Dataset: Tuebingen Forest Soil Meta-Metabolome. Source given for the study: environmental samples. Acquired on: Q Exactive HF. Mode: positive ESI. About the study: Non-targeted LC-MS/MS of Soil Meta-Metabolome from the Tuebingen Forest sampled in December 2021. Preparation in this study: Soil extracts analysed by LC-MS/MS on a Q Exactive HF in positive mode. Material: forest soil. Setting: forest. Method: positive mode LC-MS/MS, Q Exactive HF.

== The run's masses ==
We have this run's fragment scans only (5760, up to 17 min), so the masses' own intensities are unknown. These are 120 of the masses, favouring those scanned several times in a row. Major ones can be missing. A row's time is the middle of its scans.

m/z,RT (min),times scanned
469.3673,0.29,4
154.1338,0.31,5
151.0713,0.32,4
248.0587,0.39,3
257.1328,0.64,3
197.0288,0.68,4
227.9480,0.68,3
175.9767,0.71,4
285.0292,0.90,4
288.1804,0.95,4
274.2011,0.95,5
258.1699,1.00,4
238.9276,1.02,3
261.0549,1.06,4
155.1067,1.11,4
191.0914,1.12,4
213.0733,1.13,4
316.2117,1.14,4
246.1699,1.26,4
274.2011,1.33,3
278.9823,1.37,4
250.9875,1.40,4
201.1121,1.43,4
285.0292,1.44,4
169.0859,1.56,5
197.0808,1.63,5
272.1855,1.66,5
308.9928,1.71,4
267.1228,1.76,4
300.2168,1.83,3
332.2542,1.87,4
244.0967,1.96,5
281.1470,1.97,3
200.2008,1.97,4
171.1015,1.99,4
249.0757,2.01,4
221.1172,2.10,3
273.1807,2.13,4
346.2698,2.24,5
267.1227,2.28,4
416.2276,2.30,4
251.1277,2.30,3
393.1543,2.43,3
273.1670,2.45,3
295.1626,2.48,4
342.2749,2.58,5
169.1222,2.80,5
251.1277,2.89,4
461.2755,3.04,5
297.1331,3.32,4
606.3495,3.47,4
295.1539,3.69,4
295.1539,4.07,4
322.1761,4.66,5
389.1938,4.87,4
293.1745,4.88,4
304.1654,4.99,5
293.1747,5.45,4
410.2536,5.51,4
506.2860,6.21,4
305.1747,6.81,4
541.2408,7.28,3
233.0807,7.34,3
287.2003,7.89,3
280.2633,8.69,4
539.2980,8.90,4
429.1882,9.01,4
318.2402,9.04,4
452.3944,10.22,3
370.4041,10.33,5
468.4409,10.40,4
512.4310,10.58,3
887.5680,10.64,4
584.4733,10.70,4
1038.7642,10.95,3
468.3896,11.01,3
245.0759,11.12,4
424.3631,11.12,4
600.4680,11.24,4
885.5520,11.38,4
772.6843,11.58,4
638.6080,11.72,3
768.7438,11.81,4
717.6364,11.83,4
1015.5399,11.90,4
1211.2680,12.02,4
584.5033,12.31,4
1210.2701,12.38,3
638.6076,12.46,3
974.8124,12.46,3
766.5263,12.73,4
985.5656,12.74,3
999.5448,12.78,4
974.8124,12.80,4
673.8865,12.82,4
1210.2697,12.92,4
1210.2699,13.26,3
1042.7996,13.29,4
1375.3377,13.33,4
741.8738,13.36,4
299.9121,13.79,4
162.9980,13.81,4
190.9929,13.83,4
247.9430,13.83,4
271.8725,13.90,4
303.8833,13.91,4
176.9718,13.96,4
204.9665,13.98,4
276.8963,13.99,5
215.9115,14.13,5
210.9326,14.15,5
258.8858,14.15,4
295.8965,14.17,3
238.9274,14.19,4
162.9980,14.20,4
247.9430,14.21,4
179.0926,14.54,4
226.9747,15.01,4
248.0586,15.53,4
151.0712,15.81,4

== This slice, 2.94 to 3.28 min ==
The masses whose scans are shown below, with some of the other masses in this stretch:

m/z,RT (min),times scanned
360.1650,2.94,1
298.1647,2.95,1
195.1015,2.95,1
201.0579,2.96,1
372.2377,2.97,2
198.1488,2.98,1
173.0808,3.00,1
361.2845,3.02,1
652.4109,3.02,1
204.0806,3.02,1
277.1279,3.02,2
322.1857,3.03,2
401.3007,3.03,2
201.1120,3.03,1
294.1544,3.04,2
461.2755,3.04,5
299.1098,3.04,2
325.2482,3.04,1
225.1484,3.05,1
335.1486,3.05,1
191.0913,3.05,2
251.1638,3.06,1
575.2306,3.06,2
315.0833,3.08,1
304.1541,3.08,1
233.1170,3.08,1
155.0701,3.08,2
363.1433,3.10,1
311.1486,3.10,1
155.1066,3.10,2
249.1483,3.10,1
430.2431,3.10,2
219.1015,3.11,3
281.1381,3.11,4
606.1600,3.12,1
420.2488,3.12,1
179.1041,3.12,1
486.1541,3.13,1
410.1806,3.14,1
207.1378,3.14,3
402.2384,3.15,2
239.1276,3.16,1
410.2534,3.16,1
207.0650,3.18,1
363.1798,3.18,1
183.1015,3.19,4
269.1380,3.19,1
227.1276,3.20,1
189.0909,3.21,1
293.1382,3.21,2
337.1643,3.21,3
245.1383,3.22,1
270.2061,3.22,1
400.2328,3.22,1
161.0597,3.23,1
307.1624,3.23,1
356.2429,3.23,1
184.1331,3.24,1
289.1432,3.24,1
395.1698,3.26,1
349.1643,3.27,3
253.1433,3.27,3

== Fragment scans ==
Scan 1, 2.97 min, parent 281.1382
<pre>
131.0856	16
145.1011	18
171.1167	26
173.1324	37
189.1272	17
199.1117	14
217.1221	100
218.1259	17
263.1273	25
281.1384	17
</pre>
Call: Ion C15H21O5+, likely [M+H]+ of C15H20O5; structure open. Estimated probability 0.96.
Assigned peaks:
281.1384 C15H21O5+ precursor
217.1221 C14H17O2+
199.1117 C14H15O+
189.1272 C13H17O+
173.1324 C13H17+
171.1167 C13H15+

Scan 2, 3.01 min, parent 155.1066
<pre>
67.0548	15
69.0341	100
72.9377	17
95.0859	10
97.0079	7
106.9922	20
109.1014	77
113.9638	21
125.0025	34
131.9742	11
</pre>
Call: Ion formula C9H15O2+; adduct and structure open. Estimated probability 1.00.
Assigned peaks:
109.1014 C8H13+
95.0859 C7H11+
69.0341 C4H5O+
67.0548 C5H7+

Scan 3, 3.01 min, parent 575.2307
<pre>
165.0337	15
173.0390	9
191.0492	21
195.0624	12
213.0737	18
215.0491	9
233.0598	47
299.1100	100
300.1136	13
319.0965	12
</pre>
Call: Ion C24H40NaO14+, likely [2M+Na]+ of C12H20O7; structure open. Another ion of the same compound would help confirm this. Estimated probability 0.93.
Assigned peaks:
299.1100 C12H20NaO7+
233.0598 C16H9O2+
213.0737 C8H14NaO5+
195.0624 C8H12NaO4+

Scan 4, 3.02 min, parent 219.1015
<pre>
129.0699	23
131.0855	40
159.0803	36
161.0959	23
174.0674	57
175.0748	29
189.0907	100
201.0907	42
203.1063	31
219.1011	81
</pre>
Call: Ion formula C13H15O3+; adduct and structure open. Estimated probability 1.00.
Assigned peaks:
219.1011 C13H15O3+ precursor
201.0907 C13H13O2+
189.0907 C12H13O2+
175.0748 C11H11O2+
174.0674 C11H10O2+•
161.0959 C11H13O+
159.0803 C11H11O+
129.0699 C10H9+

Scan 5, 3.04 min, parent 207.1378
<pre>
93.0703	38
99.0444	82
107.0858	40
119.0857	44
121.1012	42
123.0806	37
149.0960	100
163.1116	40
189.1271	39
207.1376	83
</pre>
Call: Ion formula C13H19O2+; adduct and structure open. Estimated probability 1.00.
Assigned peaks:
207.1376 C13H19O2+ precursor
189.1271 C13H17O+
163.1116 C11H15O+
119.0857 C9H11+
107.0858 C8H11+
99.0444 C5H7O2+
93.0703 C7H9+

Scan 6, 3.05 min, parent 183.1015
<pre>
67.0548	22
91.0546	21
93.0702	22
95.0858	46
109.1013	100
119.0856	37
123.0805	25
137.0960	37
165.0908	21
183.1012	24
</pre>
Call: Ion formula C10H15O3+; adduct and structure open. Estimated probability 1.00.
Assigned peaks:
183.1012 C10H15O3+ precursor
165.0908 C10H13O2+
137.0960 C9H13O+
119.0856 C9H11+
109.1013 C8H13+
95.0858 C7H11+
93.0702 C7H9+
91.0546 C7H7+
67.0548 C5H7+

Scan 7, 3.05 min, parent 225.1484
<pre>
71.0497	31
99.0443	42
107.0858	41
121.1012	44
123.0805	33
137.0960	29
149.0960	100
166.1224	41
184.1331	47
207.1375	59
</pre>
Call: Precursor loses H2O to 207.1375. Small ions: 137.0960 C9H13O+, 107.0858 C8H11+, 99.0443 C5H7O2+, 71.0497 C4H7O+. No formula scored well. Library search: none.

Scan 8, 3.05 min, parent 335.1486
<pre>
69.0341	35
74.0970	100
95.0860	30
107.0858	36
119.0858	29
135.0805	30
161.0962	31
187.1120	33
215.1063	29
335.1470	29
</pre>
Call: Tentative composition C18H23O6+. Estimated probability 0.72.
Assigned peaks:
335.1470 C18H23O6+ precursor
215.1063 C14H15O2+
187.1120 C13H15O+
161.0962 C11H13O+
119.0858 C9H11+
107.0858 C8H11+
95.0860 C7H11+
69.0341 C4H5O+

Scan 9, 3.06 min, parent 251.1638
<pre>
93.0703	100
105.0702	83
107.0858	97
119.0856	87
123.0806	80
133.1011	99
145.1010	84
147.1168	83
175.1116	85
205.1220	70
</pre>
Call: Ion C15H23O3+, likely [M+H]+ of C15H22O3; structure open. Estimated probability 0.86.
Structure candidates for C15H22O3 [M+H]+, most likely first:
2-cis,4-trans-xanthoxin, CC(C=CC12OC1(C)CC(O)CC2(C)C)=CC=O 0.19
other 0.81
Assigned peaks:
205.1220 C13H17O2+
175.1116 C12H15O+
147.1168 C11H15+
119.0856 C9H11+
107.0858 C8H11+
105.0702 C8H9+
93.0703 C7H9+

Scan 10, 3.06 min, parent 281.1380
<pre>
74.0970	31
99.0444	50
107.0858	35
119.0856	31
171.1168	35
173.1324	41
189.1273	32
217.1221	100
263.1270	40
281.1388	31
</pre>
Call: Ion C15H21O5+, likely [M+H]+ of C15H20O5; structure open. Estimated probability 0.93.
Assigned peaks:
281.1388 C15H21O5+ precursor
217.1221 C14H17O2+
189.1273 C13H17O+
173.1324 C13H17+
171.1168 C13H15+
119.0856 C9H11+
107.0858 C8H11+
99.0444 C5H7O2+

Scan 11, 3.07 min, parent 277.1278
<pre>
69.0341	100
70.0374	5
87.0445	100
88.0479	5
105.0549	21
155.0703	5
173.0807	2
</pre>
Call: Appears at about the same time as scan 3, and together they fit one molecule, C12H20O7, as [2M+Na]+ there and [M+H]+ here. Tentatively 3R-[3R-(3R-Hydroxybutyryloxy)-butyryloxy)buteric acid, CC(O)CC(=O)OC(C)CC(=O)OC(C)CC(=O)O (C12H20O7, [M+H]+). Estimated probability 0.58. Class: Carboxylic acids and derivatives.
Structure candidates for C12H20O7 [M+H]+, most likely first:
3R-[3R-(3R-Hydroxybutyryloxy)-butyryloxy)buteric acid, CC(O)CC(=O)OC(C)CC(=O)OC(C)CC(=O)O 0.58
other 0.42
Assigned peaks:
155.0703 C8H11O3+
105.0549 C4H9O3+
87.0445 C4H7O2+
69.0341 C4H5O+

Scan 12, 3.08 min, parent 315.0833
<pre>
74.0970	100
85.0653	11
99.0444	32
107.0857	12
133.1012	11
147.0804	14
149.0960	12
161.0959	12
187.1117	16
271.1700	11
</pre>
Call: Appears at about the same time as scan 11, and the two masses fit one molecule, C12H20O7, as [M+H]+ there and [M+K]+ here. Going by this scan only: Small ions: 107.0857 C8H11+, 99.0444 C5H7O2+, 85.0653 C5H9O+, 74.0970 C4H12N+. No formula scored well. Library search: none.

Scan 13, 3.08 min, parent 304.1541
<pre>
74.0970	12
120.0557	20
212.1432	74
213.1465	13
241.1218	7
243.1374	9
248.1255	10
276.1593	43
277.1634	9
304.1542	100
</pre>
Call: Ion formula C17H22NO4+; adduct and structure open. Estimated probability 0.98.
Assigned peaks:
304.1542 C17H22NO4+ precursor
276.1593 C16H22NO3+
212.1432 C15H18N+
74.0970 C4H12N+

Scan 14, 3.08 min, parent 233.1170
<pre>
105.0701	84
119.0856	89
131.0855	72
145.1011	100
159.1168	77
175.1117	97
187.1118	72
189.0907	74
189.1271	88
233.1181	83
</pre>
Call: Ion formula C14H17O3+; adduct and structure open. Another ion of the same compound would help confirm this. Estimated probability 0.98.
Assigned peaks:
233.1181 C14H17O3+ precursor
189.1271 C13H17O+
189.0907 C12H13O2+
187.1118 C13H15O+
175.1117 C12H15O+
119.0856 C9H11+
105.0701 C8H9+

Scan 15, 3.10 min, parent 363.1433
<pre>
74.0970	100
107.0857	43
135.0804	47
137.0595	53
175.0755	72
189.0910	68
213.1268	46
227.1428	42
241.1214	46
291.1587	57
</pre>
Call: Tentative composition C19H23O7+. Estimated probability 0.66.
Assigned peaks:
227.1428 C16H19O+
189.0910 C12H13O2+
175.0755 C11H11O2+
137.0595 C8H9O2+
107.0857 C8H11+

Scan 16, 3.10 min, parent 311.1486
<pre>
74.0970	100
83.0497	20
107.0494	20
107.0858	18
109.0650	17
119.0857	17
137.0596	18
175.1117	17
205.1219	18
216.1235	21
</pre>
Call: Ion C16H23O6+, likely [M+H]+ of C16H22O6; structure open. Estimated probability 0.70.
Assigned peaks:
205.1219 C13H17O2+
175.1117 C12H15O+
137.0596 C8H9O2+
119.0857 C9H11+
109.0650 C7H9O+
107.0858 C8H11+
107.0494 C7H7O+
83.0497 C5H7O+

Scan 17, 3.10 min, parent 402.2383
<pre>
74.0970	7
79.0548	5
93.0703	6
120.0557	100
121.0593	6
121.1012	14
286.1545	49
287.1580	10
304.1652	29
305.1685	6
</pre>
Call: Small ions: 120.0557 C6H6N3+, 93.0703 C7H9+, 74.0970 C4H12N+. No formula scored well. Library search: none.

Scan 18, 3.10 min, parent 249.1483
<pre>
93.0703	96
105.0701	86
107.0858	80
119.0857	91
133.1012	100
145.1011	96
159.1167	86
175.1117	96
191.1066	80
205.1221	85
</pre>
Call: Ion formula C15H21O3+; adduct and structure open. Estimated probability 0.94.
Assigned peaks:
205.1221 C13H17O2+
191.1066 C12H15O2+
175.1117 C12H15O+
119.0857 C9H11+
107.0858 C8H11+
105.0701 C8H9+
93.0703 C7H9+

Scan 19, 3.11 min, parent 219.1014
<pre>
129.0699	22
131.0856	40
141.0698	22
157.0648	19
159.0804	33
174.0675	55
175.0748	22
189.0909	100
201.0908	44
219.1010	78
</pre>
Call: Ion formula C13H15O3+; adduct and structure open. Estimated probability 1.00.
Assigned peaks:
219.1010 C13H15O3+ precursor
201.0908 C13H13O2+
189.0909 C12H13O2+
175.0748 C11H11O2+
174.0675 C11H10O2+•
159.0804 C11H11O+
157.0648 C11H9O+
141.0698 C11H9+
129.0699 C10H9+

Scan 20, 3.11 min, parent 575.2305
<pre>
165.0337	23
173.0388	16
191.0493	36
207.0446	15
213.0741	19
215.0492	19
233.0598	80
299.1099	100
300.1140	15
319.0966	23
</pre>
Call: Appears at about the same time as scan 11, and together they fit one molecule, C12H20O7, as [M+H]+ there and [2M+Na]+ here. The ion is then C24H40NaO14+.
Assigned peaks:
299.1099 C12H20NaO7+
233.0598 C16H9O2+
213.0741 C8H14NaO5+

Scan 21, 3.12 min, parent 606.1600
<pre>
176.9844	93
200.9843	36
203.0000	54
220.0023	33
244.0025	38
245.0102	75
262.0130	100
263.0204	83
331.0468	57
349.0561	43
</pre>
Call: No formula scored well. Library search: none.

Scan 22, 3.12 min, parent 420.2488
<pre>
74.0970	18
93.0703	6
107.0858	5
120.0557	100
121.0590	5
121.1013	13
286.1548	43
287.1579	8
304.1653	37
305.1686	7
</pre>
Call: Small ions: 120.0557 C6H6N3+, 93.0703 C7H9+, 74.0970 C4H12N+. No formula scored well. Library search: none.

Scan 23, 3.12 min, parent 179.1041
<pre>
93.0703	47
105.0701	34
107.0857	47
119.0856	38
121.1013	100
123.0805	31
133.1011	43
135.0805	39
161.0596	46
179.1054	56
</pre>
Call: Small ions: 107.0857 C8H11+, 105.0701 C8H9+. No formula scored well. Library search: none.

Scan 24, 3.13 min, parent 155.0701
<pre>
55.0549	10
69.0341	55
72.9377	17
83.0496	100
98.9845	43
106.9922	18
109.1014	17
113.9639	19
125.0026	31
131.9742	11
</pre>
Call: Ion formula C8H11O3+; adduct and structure open. Some main peaks are unassigned, so the spectrum may be mixed.

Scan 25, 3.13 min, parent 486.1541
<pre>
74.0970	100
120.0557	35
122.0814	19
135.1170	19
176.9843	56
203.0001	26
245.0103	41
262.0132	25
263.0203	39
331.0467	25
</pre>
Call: Small ions: 135.1170 C10H15+, 122.0814 C4H12NO3+, 120.0557 C6H6N3+, 74.0970 C4H12N+. Candidate ion formulas, none certain: C20H28N3O9S+ 0.23. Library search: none.

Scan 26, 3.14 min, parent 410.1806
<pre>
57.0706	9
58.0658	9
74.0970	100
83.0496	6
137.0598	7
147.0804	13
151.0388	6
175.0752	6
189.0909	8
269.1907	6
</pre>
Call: Tentative composition C20H28NO8+. Estimated probability 0.80.
Assigned peaks:
269.1907 C19H25O+
189.0909 C12H13O2+
175.0752 C11H11O2+
151.0388 C8H7O3+
137.0598 C8H9O2+
83.0496 C5H7O+
57.0706 C4H9+

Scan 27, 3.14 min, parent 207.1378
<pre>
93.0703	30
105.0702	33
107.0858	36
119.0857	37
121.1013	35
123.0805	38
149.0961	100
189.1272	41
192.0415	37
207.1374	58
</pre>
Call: Ion formula C13H19O2+; adduct and structure open. Estimated probability 1.00.
Assigned peaks:
207.1374 C13H19O2+ precursor
189.1272 C13H17O+
119.0857 C9H11+
107.0858 C8H11+
105.0702 C8H9+
93.0703 C7H9+

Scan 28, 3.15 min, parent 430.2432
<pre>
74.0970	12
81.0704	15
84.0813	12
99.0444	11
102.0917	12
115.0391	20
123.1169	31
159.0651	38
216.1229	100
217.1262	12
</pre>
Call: Likely COC(=O)CCC(=O)OCCN1C(C)(C)CC(OC(=O)CCC(=O)OC)CC1(C)C (C21H35NO8, [M+H]+). Estimated probability 0.77. Class: Carboxylic acids and derivatives.
Structure candidates for C21H35NO8 [M+H]+, most likely first:
COC(=O)CCC(=O)OCCN1C(C)(C)CC(OC(=O)CCC(=O)OC)CC1(C)C 0.77
other 0.23
Assigned peaks:
216.1229 C10H18NO4+
159.0651 C7H11O4+
123.1169 C9H15+
115.0391 C5H7O3+
102.0917 C5H12NO+
99.0444 C5H7O2+
84.0813 C5H10N+ tetrahydropyridinium (piperidine type)
81.0704 C6H9+
74.0970 C4H12N+

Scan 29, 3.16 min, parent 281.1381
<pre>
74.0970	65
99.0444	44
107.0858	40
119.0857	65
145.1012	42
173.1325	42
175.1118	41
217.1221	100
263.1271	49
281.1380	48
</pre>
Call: Ion C15H21O5+, likely [M+H]+ of C15H20O5; structure open. Estimated probability 0.92.
Assigned peaks:
281.1380 C15H21O5+ precursor
217.1221 C14H17O2+
175.1118 C12H15O+
173.1325 C13H17+
119.0857 C9H11+
107.0858 C8H11+
99.0444 C5H7O2+

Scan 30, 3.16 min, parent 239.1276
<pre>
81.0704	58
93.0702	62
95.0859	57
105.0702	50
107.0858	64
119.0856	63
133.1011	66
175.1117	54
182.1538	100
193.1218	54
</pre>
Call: Ion formula C13H19O4+; adduct and structure open. Estimated probability 1.00.
Assigned peaks:
193.1218 C12H17O2+
175.1117 C12H15O+
119.0856 C9H11+
107.0858 C8H11+
105.0702 C8H9+
95.0859 C7H11+
93.0702 C7H9+
81.0704 C6H9+

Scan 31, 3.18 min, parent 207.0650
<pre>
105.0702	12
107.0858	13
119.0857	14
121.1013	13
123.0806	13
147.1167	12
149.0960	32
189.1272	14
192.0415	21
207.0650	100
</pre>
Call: Ion C11H11O4+, likely [M+H]+ of C11H10O4; structure open. Estimated probability 0.78.
Assigned peaks:
207.0650 C11H11O4+ precursor
192.0415 C10H8O4+•
119.0857 C9H11+
107.0858 C8H11+
105.0702 C8H9+

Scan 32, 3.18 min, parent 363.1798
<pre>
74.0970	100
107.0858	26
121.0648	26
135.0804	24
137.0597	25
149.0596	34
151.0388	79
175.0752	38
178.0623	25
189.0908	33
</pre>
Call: Ion C20H27O6+, likely [M+H]+ of C20H26O6; structure open. Estimated probability 0.84.
Assigned peaks:
189.0908 C12H13O2+
178.0623 C10H10O3+•
175.0752 C11H11O2+
151.0388 C8H7O3+
149.0596 C9H9O2+
137.0597 C8H9O2+
121.0648 C8H9O+
107.0858 C8H11+

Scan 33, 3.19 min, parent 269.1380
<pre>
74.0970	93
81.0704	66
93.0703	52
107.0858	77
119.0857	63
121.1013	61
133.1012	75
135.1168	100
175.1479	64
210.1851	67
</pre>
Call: Precursor loses C6H10O5 to 107.0858. Small ions: 135.1168 C10H15+, 119.0857 C9H11+, 107.0858 C8H11+, 93.0703 C7H9+, 81.0704 C6H9+, 74.0970 C4H12N+. No formula scored well. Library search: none.

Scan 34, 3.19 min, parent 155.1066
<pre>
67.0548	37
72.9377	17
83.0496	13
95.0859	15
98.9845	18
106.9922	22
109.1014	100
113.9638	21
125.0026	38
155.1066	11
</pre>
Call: Ion C9H15O2+, likely [M+H]+ of C9H14O2; structure open. Estimated probability 0.81.
Assigned peaks:
155.1066 C9H15O2+ precursor
109.1014 C8H13+
95.0859 C7H11+
83.0496 C5H7O+
67.0548 C5H7+

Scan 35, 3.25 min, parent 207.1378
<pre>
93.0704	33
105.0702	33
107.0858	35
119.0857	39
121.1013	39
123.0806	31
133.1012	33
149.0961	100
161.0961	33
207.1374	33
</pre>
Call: Ion formula C13H19O2+; adduct and structure open. Estimated probability 1.00.
Assigned peaks:
207.1374 C13H19O2+ precursor
161.0961 C11H13O+
119.0857 C9H11+
107.0858 C8H11+
105.0702 C8H9+
93.0704 C7H9+

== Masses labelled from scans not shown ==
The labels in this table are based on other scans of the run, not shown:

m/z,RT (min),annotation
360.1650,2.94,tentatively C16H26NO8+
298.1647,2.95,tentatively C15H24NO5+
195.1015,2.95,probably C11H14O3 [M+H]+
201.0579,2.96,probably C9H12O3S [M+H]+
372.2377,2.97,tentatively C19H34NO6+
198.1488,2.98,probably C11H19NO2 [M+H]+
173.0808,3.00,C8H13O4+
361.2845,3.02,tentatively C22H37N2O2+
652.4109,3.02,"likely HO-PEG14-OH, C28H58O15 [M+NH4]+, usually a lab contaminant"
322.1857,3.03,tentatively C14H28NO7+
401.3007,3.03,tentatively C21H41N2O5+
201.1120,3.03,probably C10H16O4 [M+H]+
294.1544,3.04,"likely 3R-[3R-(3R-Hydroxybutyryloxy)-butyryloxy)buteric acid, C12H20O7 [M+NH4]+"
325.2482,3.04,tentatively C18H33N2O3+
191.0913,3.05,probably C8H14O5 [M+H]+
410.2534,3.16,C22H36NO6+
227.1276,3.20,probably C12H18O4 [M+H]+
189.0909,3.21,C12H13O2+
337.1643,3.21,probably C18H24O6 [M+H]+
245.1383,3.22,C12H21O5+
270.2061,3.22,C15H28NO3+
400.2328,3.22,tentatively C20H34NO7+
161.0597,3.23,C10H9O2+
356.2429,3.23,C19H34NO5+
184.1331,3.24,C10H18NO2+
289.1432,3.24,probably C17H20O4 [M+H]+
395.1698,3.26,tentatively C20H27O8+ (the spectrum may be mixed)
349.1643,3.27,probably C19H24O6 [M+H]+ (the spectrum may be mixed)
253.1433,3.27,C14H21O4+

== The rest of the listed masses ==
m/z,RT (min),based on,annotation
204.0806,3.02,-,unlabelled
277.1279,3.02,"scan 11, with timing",probably [M+H]+ of the molecule that gives 294.1544 (C12H20O7)
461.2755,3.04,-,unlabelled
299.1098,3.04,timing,probably [M+Na]+ of the molecule that gives 294.1544 (C12H20O7)
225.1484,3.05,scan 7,unlabelled
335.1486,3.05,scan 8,tentatively C18H23O6+
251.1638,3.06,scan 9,probably C15H22O3 [M+H]+
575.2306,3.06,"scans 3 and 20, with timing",probably [2M+Na]+ of the molecule that gives 294.1544 (C12H20O7)
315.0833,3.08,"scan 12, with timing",probably [M+K]+ of the molecule that gives 294.1544 (C12H20O7)
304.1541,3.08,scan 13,C17H22NO4+
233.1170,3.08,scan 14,probably C14H17O3+
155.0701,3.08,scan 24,probably C8H11O3+ (the spectrum may be mixed)
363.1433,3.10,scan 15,tentatively C19H23O7+
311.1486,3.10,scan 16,probably C16H22O6 [M+H]+
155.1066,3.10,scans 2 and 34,probably C9H14O2 [M+H]+
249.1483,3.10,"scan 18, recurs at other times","C15H21O3+ (perhaps background, or a peak's tail)"
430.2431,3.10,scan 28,"likely COC(=O)CCC(=O)OCCN1C(C)(C)CC(OC(=O)CCC(=O)OC)CC1(C)C, C21H35NO8 [M+H]+, usually a lab contaminant"
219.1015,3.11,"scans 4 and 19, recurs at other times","C13H15O3+ (perhaps background, or a peak's tail)"
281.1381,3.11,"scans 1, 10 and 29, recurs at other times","probably C15H20O5 [M+H]+ (perhaps background, or a peak's tail)"
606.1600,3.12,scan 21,unlabelled
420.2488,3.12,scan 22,unlabelled
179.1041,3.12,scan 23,unlabelled
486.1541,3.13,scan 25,unlabelled
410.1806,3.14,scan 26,tentatively C20H28NO8+
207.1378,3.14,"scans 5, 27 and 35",C13H19O2+
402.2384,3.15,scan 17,unlabelled
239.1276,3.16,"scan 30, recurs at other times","C13H19O4+ (perhaps background, or a peak's tail)"
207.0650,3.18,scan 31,probably C11H10O4 [M+H]+
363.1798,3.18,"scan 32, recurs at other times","probably C20H26O6 [M+H]+ (perhaps background, or a peak's tail)"
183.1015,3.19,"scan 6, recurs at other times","C10H15O3+ (perhaps background, or a peak's tail)"
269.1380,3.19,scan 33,unlabelled
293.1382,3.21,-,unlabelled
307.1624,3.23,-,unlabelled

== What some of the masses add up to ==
- At 3.04 min, 5 masses probably come from one molecule, likely 3R-[3R-(3R-Hydroxybutyryloxy)-butyryloxy)buteric acid (C12H20O7): 294.1544 [M+NH4]+, 277.1279 [M+H]+, 299.1098 [M+Na]+, 315.0833 [M+K]+ and 575.2306 [2M+Na]+.